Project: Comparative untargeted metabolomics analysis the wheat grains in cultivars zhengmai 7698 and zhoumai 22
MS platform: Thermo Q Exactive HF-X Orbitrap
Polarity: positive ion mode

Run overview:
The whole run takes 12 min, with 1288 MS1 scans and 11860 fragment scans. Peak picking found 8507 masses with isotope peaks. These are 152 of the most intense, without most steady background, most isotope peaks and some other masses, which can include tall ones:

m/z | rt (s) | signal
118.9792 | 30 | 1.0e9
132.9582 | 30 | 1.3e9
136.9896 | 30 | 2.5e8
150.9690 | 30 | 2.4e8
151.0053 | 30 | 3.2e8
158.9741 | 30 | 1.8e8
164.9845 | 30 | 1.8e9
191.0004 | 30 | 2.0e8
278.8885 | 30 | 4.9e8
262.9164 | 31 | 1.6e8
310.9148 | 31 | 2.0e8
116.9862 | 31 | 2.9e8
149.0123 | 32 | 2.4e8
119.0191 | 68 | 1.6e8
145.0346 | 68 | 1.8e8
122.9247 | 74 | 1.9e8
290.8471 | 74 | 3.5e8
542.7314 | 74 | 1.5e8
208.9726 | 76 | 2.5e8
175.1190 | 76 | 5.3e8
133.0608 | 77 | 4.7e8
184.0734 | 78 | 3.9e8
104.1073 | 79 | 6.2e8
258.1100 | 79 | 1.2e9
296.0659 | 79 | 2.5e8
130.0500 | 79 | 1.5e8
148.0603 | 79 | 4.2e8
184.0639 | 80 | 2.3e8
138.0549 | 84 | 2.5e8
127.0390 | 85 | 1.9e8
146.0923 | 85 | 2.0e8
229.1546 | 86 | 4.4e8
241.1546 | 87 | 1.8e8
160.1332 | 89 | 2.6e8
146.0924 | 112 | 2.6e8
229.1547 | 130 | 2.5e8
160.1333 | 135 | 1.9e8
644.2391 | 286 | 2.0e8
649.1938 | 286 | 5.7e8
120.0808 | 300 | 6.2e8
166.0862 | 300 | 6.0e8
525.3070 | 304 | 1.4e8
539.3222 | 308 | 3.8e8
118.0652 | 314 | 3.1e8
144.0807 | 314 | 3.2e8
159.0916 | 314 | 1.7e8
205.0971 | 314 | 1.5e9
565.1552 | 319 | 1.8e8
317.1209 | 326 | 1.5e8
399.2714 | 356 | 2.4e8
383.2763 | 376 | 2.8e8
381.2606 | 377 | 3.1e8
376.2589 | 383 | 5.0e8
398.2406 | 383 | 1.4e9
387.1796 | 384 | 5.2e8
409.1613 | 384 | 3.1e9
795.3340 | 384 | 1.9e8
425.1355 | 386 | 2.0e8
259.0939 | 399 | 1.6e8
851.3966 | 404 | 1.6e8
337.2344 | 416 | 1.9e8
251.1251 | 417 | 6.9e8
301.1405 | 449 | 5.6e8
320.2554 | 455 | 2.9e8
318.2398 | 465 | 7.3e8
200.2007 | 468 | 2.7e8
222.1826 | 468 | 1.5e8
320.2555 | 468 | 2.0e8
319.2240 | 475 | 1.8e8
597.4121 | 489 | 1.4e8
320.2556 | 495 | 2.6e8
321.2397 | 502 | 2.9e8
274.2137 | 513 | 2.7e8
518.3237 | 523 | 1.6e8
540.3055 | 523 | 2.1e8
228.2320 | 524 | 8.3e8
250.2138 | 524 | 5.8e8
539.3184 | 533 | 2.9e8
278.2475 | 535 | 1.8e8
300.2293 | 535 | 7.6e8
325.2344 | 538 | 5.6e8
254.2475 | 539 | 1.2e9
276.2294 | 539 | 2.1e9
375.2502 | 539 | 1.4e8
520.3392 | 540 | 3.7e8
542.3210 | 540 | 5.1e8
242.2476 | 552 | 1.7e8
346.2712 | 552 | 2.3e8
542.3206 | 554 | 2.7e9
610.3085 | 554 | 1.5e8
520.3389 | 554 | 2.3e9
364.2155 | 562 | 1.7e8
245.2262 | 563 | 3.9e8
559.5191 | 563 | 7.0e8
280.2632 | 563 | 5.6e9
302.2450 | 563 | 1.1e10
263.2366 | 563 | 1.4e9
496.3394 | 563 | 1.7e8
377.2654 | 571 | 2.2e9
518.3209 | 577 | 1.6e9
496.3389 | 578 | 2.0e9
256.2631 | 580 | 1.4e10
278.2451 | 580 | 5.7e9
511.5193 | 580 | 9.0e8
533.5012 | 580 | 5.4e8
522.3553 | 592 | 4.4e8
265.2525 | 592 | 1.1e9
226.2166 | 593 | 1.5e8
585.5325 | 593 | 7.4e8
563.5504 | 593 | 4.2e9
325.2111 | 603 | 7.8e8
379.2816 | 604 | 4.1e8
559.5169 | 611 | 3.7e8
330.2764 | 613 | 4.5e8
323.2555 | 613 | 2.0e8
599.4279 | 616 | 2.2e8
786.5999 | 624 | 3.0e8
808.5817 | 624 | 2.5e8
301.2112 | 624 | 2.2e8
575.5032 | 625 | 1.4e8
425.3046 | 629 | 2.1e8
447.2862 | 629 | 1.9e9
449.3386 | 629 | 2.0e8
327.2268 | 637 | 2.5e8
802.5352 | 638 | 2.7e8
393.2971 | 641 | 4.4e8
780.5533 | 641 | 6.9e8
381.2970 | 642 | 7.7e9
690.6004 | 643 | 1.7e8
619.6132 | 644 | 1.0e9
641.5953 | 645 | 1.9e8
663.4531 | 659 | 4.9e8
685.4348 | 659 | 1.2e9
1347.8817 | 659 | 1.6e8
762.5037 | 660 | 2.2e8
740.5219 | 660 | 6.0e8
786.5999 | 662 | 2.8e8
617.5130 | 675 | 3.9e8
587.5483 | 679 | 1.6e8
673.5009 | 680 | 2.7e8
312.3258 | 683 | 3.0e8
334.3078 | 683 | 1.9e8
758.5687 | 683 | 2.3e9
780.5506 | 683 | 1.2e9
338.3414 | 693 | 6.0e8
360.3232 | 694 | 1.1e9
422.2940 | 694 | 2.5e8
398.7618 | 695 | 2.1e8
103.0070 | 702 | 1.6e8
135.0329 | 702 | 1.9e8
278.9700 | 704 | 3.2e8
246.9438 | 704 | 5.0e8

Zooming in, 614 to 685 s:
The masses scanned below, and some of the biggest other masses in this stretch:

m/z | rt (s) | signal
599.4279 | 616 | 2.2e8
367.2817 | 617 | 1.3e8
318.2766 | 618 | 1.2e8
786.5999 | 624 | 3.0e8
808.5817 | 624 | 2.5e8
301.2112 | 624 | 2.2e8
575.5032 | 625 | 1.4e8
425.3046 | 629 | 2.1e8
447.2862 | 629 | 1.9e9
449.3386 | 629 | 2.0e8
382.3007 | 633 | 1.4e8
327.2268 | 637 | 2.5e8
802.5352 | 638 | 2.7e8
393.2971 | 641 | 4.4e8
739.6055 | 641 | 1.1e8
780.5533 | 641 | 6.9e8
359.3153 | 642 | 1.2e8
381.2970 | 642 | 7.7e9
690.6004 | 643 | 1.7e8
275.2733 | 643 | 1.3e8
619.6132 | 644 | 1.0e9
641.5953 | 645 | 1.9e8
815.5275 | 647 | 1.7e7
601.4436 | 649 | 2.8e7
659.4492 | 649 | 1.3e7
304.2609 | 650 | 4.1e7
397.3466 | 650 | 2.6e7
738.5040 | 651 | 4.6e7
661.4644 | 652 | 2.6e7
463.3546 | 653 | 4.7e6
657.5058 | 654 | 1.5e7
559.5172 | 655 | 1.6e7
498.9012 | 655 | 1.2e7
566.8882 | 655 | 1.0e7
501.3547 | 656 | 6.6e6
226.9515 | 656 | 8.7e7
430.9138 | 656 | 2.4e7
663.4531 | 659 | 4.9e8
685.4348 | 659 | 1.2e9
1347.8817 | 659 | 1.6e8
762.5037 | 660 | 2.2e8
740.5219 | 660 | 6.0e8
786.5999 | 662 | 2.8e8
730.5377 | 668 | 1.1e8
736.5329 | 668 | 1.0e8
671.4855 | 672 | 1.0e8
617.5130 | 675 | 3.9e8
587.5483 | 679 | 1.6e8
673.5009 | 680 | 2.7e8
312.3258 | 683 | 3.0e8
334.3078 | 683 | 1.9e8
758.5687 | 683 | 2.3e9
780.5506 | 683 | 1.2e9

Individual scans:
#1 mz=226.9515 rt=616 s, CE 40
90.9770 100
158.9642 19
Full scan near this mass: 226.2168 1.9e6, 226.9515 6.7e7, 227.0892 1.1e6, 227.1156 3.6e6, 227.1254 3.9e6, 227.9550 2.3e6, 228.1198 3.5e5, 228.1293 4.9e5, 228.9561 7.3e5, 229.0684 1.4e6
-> Likely salt cluster ion.

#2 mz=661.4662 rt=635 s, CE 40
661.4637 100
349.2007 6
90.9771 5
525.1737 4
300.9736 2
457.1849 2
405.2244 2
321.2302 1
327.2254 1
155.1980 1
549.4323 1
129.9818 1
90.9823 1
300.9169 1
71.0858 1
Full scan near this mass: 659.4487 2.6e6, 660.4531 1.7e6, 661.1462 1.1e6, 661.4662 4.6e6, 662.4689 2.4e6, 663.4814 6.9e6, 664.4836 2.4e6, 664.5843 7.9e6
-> Composition C37H66NaO8+; not identified further. A better scan would help confirm this.

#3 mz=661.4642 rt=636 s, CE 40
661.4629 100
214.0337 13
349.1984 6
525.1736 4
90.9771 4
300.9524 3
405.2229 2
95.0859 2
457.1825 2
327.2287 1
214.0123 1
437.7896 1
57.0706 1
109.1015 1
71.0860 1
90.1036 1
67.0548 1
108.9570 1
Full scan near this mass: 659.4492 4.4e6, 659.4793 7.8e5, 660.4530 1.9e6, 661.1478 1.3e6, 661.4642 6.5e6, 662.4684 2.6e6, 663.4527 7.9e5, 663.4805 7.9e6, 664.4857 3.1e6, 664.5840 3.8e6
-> Composition C37H66NaO8+; not identified further. A better scan would help confirm this.

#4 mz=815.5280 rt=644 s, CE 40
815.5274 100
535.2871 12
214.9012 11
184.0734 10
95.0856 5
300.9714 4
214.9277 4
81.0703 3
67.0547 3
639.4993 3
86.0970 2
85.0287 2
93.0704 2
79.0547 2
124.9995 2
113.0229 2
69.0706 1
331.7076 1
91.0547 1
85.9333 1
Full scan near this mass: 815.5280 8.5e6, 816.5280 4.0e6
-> Mass differences fit C6H8O6 to 639.4993. Fragments with one fitting formula: 113.0229 C5H5O3+, 95.0856 C7H11+, 93.0704 C7H9+, 91.0547 C7H7+, 86.0970 C5H12N+, 85.0287 C4H5O2+, 81.0703 C6H9+, 79.0547 C6H7+, 69.0706 C5H9+, 67.0547 C5H7+.

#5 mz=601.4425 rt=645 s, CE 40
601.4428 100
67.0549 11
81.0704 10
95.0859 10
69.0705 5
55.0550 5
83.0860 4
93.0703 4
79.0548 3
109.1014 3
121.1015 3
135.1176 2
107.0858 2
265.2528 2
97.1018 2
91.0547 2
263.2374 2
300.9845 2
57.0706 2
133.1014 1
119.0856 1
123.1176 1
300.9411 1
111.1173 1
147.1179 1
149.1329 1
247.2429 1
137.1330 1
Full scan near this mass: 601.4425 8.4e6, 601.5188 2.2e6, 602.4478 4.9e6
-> Fragments with one fitting formula: 149.1329 C11H17+, 147.1179 C11H15+, 137.1330 C10H17+, 135.1176 C10H15+, 133.1014 C10H13+, 123.1176 C9H15+, 121.1015 C9H13+, 119.0856 C9H11+, 111.1173 C8H15+, 109.1014 C8H13+, 107.0858 C8H11+, 97.1018 C7H13+, 95.0859 C7H11+, 93.0703 C7H9+, 91.0547 C7H7+, 83.0860 C6H11+, 81.0704 C6H9+, 79.0548 C6H7+, 69.0705 C5H9+, 67.0549 C5H7+, 57.0706 C4H9+, 55.0550 C4H7+. Formula candidates: C32H61N2O8+ 0.24.

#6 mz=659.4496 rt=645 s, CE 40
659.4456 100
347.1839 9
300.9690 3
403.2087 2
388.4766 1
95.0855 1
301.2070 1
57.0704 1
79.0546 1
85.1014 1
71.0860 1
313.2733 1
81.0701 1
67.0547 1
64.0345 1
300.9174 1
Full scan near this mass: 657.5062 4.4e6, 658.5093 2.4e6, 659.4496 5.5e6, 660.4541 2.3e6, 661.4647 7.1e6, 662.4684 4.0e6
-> Fragments with one fitting formula: 95.0855 C7H11+, 85.1014 C6H13+, 81.0701 C6H9+, 79.0546 C6H7+, 71.0860 C5H11+, 67.0547 C5H7+, 57.0704 C4H9+.

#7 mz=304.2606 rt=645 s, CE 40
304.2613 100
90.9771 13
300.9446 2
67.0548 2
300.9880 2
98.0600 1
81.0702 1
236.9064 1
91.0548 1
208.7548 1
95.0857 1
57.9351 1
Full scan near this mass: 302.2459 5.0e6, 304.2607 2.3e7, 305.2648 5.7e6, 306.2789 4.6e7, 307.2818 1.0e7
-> Tentative composition C18H35NNaO+. May be an in-source fragment.

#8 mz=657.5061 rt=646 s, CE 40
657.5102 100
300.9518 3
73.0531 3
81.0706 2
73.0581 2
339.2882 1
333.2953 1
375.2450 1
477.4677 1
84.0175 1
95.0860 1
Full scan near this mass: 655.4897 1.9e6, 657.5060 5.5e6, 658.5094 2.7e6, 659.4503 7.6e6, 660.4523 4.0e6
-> Composition C39H70NaO6+; not identified further. A better scan would help confirm this.

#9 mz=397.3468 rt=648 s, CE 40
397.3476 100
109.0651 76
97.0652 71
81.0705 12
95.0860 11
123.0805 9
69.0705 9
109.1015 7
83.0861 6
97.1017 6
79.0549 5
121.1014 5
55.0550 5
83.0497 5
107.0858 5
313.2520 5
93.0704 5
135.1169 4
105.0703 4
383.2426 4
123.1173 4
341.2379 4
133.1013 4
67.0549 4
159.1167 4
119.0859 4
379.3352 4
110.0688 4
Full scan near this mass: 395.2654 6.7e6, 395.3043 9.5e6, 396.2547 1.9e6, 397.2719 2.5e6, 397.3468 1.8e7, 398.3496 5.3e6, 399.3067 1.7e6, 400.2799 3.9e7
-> C28H45O+; most likely C28H44O as [M+H]+. No structure assigned.
Assigned peaks: 397.3476 = C28H45O+ (precursor); 379.3352 = C28H43+ (loss of H2O); 313.2520 = C22H33O+ (loss of C6H12); 159.1167 = C12H15+; 135.1169 = C10H15+; 133.1013 = C10H13+; 123.1173 = C9H15+; 123.0805 = C8H11O+; 121.1014 = C9H13+; 119.0859 = C9H11+; 109.1015 = C8H13+; 109.0651 = C7H9O+; 107.0858 = C8H11+; 105.0703 = C8H9+; 97.1017 = C7H13+; 97.0652 = C6H9O+; 95.0860 = C7H11+; 93.0704 = C7H9+; 83.0861 = C6H11+; 83.0497 = C5H7O+; 81.0705 = C6H9+; 79.0549 = C6H7+; 69.0705 = C5H9+; 67.0549 = C5H7+; 55.0550 = C4H7+

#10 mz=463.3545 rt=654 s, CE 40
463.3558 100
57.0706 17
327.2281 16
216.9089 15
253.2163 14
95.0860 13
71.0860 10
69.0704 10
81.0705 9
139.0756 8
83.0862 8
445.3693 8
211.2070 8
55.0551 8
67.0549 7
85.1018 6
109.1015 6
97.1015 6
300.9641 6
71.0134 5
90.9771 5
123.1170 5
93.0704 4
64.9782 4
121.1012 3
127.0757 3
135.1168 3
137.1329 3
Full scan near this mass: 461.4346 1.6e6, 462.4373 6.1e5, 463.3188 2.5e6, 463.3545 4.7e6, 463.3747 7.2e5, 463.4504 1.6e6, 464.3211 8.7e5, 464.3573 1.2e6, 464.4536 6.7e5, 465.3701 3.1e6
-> Composition C30H48NaO2+; not identified further. This ion alone may not settle the call.
Assigned peaks: 463.3558 = C30H48NaO2+ (precursor); 253.2163 = C16H29O2+; 211.2070 = C14H27O+; 139.0756 = C8H11O2+; 137.1329 = C10H17+; 135.1168 = C10H15+; 127.0757 = C7H11O2+; 123.1170 = C9H15+; 121.1012 = C9H13+; 109.1015 = C8H13+; 97.1015 = C7H13+; 95.0860 = C7H11+; 93.0704 = C7H9+; 85.1018 = C6H13+; 83.0862 = C6H11+; 81.0705 = C6H9+; 71.0860 = C5H11+; 71.0134 = C3H3O2+; 69.0704 = C5H9+; 67.0549 = C5H7+; 57.0706 = C4H9+; 55.0551 = C4H7+

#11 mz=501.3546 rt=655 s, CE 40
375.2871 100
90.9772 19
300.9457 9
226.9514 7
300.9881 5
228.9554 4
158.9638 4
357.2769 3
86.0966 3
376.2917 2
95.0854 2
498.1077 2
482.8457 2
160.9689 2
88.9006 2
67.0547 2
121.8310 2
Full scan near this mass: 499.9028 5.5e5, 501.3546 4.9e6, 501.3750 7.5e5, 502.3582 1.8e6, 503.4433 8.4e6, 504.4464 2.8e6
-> Formula candidates: C26H49N2O7+ 0.10.

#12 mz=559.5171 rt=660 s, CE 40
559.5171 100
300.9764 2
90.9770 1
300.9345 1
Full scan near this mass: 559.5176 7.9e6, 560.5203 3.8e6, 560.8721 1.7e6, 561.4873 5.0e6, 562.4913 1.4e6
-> Likely inorganic or metal-containing ion.

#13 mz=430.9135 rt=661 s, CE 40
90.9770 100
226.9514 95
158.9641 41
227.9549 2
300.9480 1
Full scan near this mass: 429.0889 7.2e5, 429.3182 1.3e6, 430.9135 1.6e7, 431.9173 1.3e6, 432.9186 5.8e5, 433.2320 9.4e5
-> Likely salt cluster ion.

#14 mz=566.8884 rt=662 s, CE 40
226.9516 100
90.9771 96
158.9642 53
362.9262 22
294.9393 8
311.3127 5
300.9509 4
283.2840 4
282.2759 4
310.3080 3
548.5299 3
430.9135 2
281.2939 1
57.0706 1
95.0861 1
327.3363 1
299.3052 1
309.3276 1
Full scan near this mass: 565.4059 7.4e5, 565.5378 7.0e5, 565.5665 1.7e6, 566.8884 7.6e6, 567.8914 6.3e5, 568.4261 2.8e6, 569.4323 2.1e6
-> Likely salt cluster ion.

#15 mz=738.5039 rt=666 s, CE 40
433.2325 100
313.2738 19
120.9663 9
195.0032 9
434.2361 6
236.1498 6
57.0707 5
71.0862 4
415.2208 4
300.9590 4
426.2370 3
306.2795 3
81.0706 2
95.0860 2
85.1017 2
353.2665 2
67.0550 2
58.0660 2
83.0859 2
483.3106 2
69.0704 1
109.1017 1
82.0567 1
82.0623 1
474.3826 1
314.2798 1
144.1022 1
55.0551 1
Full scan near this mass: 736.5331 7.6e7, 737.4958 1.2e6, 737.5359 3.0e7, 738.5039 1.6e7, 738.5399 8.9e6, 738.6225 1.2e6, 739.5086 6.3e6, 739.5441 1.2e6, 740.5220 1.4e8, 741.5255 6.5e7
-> Likely LNAPE 16:0/N-18:2, CCCCCC=CCC=CCCCCCCCC(=O)NCCOP(=O)(O)OCC(O)COC(=O)CCCCCCCCCCCCCCC or a close isomer (C39H74NO8P, [M+Na]+).
Assigned peaks: 433.2325 = C19H39NaO7P+; 313.2738 = C19H37O3+; 236.1498 = C10H22NO5+; 195.0032 = C3H9NaO6P+; 71.0862 = C5H11+; 57.0707 = C4H9+

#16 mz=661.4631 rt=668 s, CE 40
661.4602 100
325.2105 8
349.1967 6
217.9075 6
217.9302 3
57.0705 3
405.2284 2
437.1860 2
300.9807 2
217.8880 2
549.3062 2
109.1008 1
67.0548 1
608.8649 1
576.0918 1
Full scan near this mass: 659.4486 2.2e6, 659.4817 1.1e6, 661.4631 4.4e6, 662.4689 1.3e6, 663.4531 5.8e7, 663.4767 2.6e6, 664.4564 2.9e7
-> Fragments with one fitting formula: 109.1008 C8H13+, 67.0548 C5H7+, 57.0705 C4H9+.

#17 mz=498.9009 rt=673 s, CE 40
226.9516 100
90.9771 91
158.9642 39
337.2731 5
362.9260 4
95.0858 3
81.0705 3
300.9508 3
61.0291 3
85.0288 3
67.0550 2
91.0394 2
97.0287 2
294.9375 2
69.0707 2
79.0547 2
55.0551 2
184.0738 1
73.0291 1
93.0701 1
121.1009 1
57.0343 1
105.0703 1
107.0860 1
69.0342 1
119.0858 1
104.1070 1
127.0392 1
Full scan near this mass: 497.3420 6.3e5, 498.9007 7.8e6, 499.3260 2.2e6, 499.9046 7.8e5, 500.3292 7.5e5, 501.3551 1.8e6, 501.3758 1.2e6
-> Likely salt cluster ion.

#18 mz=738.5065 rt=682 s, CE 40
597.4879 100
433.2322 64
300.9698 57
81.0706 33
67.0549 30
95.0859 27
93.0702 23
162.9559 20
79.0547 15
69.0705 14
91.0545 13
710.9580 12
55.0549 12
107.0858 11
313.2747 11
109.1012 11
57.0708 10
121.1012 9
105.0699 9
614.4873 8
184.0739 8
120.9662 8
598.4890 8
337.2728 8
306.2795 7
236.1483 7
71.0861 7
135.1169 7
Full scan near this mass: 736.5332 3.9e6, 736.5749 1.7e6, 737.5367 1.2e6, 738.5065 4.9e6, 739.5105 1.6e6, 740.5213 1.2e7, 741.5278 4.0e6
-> Composition C41H73NO8P+; not identified further.

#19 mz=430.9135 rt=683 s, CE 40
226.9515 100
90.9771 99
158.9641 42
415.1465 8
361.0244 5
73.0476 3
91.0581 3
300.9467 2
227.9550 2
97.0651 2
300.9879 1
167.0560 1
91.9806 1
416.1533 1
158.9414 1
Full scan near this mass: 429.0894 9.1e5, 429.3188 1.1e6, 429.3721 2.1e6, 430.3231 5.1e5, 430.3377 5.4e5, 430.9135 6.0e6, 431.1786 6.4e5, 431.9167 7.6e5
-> Likely salt cluster ion.

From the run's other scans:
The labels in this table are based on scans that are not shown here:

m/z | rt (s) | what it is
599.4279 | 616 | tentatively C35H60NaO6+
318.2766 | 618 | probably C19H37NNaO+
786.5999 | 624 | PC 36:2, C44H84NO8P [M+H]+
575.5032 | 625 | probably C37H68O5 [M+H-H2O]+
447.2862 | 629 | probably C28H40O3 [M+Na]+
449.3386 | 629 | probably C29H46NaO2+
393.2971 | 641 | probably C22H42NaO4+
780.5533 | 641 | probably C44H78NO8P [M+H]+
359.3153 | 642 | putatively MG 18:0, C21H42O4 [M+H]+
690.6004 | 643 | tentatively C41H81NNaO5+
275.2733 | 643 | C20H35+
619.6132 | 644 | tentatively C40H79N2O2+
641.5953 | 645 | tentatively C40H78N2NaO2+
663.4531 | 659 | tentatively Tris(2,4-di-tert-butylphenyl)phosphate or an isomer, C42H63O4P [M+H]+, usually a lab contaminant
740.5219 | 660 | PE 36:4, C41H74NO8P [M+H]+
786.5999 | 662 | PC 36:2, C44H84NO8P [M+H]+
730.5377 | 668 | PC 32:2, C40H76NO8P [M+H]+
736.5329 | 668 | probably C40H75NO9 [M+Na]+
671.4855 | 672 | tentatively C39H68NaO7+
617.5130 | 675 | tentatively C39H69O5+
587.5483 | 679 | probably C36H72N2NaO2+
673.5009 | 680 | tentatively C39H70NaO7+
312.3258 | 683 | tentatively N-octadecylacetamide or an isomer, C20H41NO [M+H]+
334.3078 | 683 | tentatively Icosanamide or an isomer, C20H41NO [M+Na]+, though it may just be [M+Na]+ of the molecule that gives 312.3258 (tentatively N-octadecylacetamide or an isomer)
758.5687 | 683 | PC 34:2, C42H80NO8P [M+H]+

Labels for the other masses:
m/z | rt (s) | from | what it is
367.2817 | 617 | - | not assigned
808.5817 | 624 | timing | probably [M+Na]+ of the molecule that gives 786.5999 (PC 36:2)
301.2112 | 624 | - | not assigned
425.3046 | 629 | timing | probably [M+H]+ of the molecule that gives 447.2862 (C28H40O3)
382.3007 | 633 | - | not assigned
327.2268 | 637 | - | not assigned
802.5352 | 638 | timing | probably [M+Na]+ of the molecule that gives 780.5533 (C44H78NO8P)
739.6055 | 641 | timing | probably [2M+Na]+ of the molecule that gives 359.3153 (putatively MG 18:0)
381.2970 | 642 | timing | probably [M+Na]+ of the molecule that gives 359.3153 (putatively MG 18:0)
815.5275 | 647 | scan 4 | not assigned
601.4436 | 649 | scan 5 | not assigned
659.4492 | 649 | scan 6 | not assigned
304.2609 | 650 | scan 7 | tentatively C18H35NNaO+
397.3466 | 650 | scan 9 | probably C28H44O [M+H]+
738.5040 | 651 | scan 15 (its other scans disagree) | likely LNAPE 16:0/N-18:2 or an isomer, C39H74NO8P [M+Na]+
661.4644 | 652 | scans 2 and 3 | probably C37H66NaO8+
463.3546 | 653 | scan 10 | probably C30H48NaO2+
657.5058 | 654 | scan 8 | probably C39H70NaO6+
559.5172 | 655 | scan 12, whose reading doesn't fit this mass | not assigned
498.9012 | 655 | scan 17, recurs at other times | probably a salt cluster ion (perhaps background, or a peak's tail)
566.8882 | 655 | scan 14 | probably a salt cluster ion
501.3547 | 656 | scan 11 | not assigned
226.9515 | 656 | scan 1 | probably a salt cluster ion
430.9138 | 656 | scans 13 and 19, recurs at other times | probably a salt cluster ion (perhaps background, or a peak's tail)
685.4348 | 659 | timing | probably [M+Na]+ of the molecule that gives 663.4531 (tentatively Tris(2,4-di-tert-butylphenyl)phosphate or an isomer), usually a lab contaminant
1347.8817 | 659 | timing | probably [2M+Na]+ of the molecule that gives 663.4531 (tentatively Tris(2,4-di-tert-butylphenyl)phosphate or an isomer), usually a lab contaminant
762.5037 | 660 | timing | probably [M+Na]+ of the molecule that gives 740.5219 (PE 36:4)
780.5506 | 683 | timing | probably [M+Na]+ of the molecule that gives 758.5687 (PC 34:2)

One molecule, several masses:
- At 624 s, 2 masses probably come from one molecule, PC 36:2 (C44H84NO8P): 786.5999 [M+H]+ and 808.5817 [M+Na]+.
- At 629 s, 2 masses probably come from one molecule, C28H40O3: 447.2862 [M+Na]+ and 425.3046 [M+H]+.
- At 641 s, 2 masses probably come from one molecule, C44H78NO8P: 780.5533 [M+H]+ and 802.5352 [M+Na]+.
- At 642 s, 3 masses probably come from one molecule, putatively MG 18:0 (C21H42O4): 359.3153 [M+H]+, 381.2970 [M+Na]+ and 739.6055 [2M+Na]+.
- At 659 s, 3 masses probably come from one molecule, tentatively Tris(2,4-di-tert-butylphenyl)phosphate or an isomer (C42H63O4P), usually a lab contaminant: 663.4531 [M+H]+, 685.4348 [M+Na]+ and 1347.8817 [2M+Na]+.
- At 660 s, 2 masses probably come from one molecule, PE 36:4 (C41H74NO8P): 740.5219 [M+H]+ and 762.5037 [M+Na]+.
- At 683 s, 2 masses probably come from one molecule, PC 34:2 (C42H80NO8P): 758.5687 [M+H]+ and 780.5506 [M+Na]+.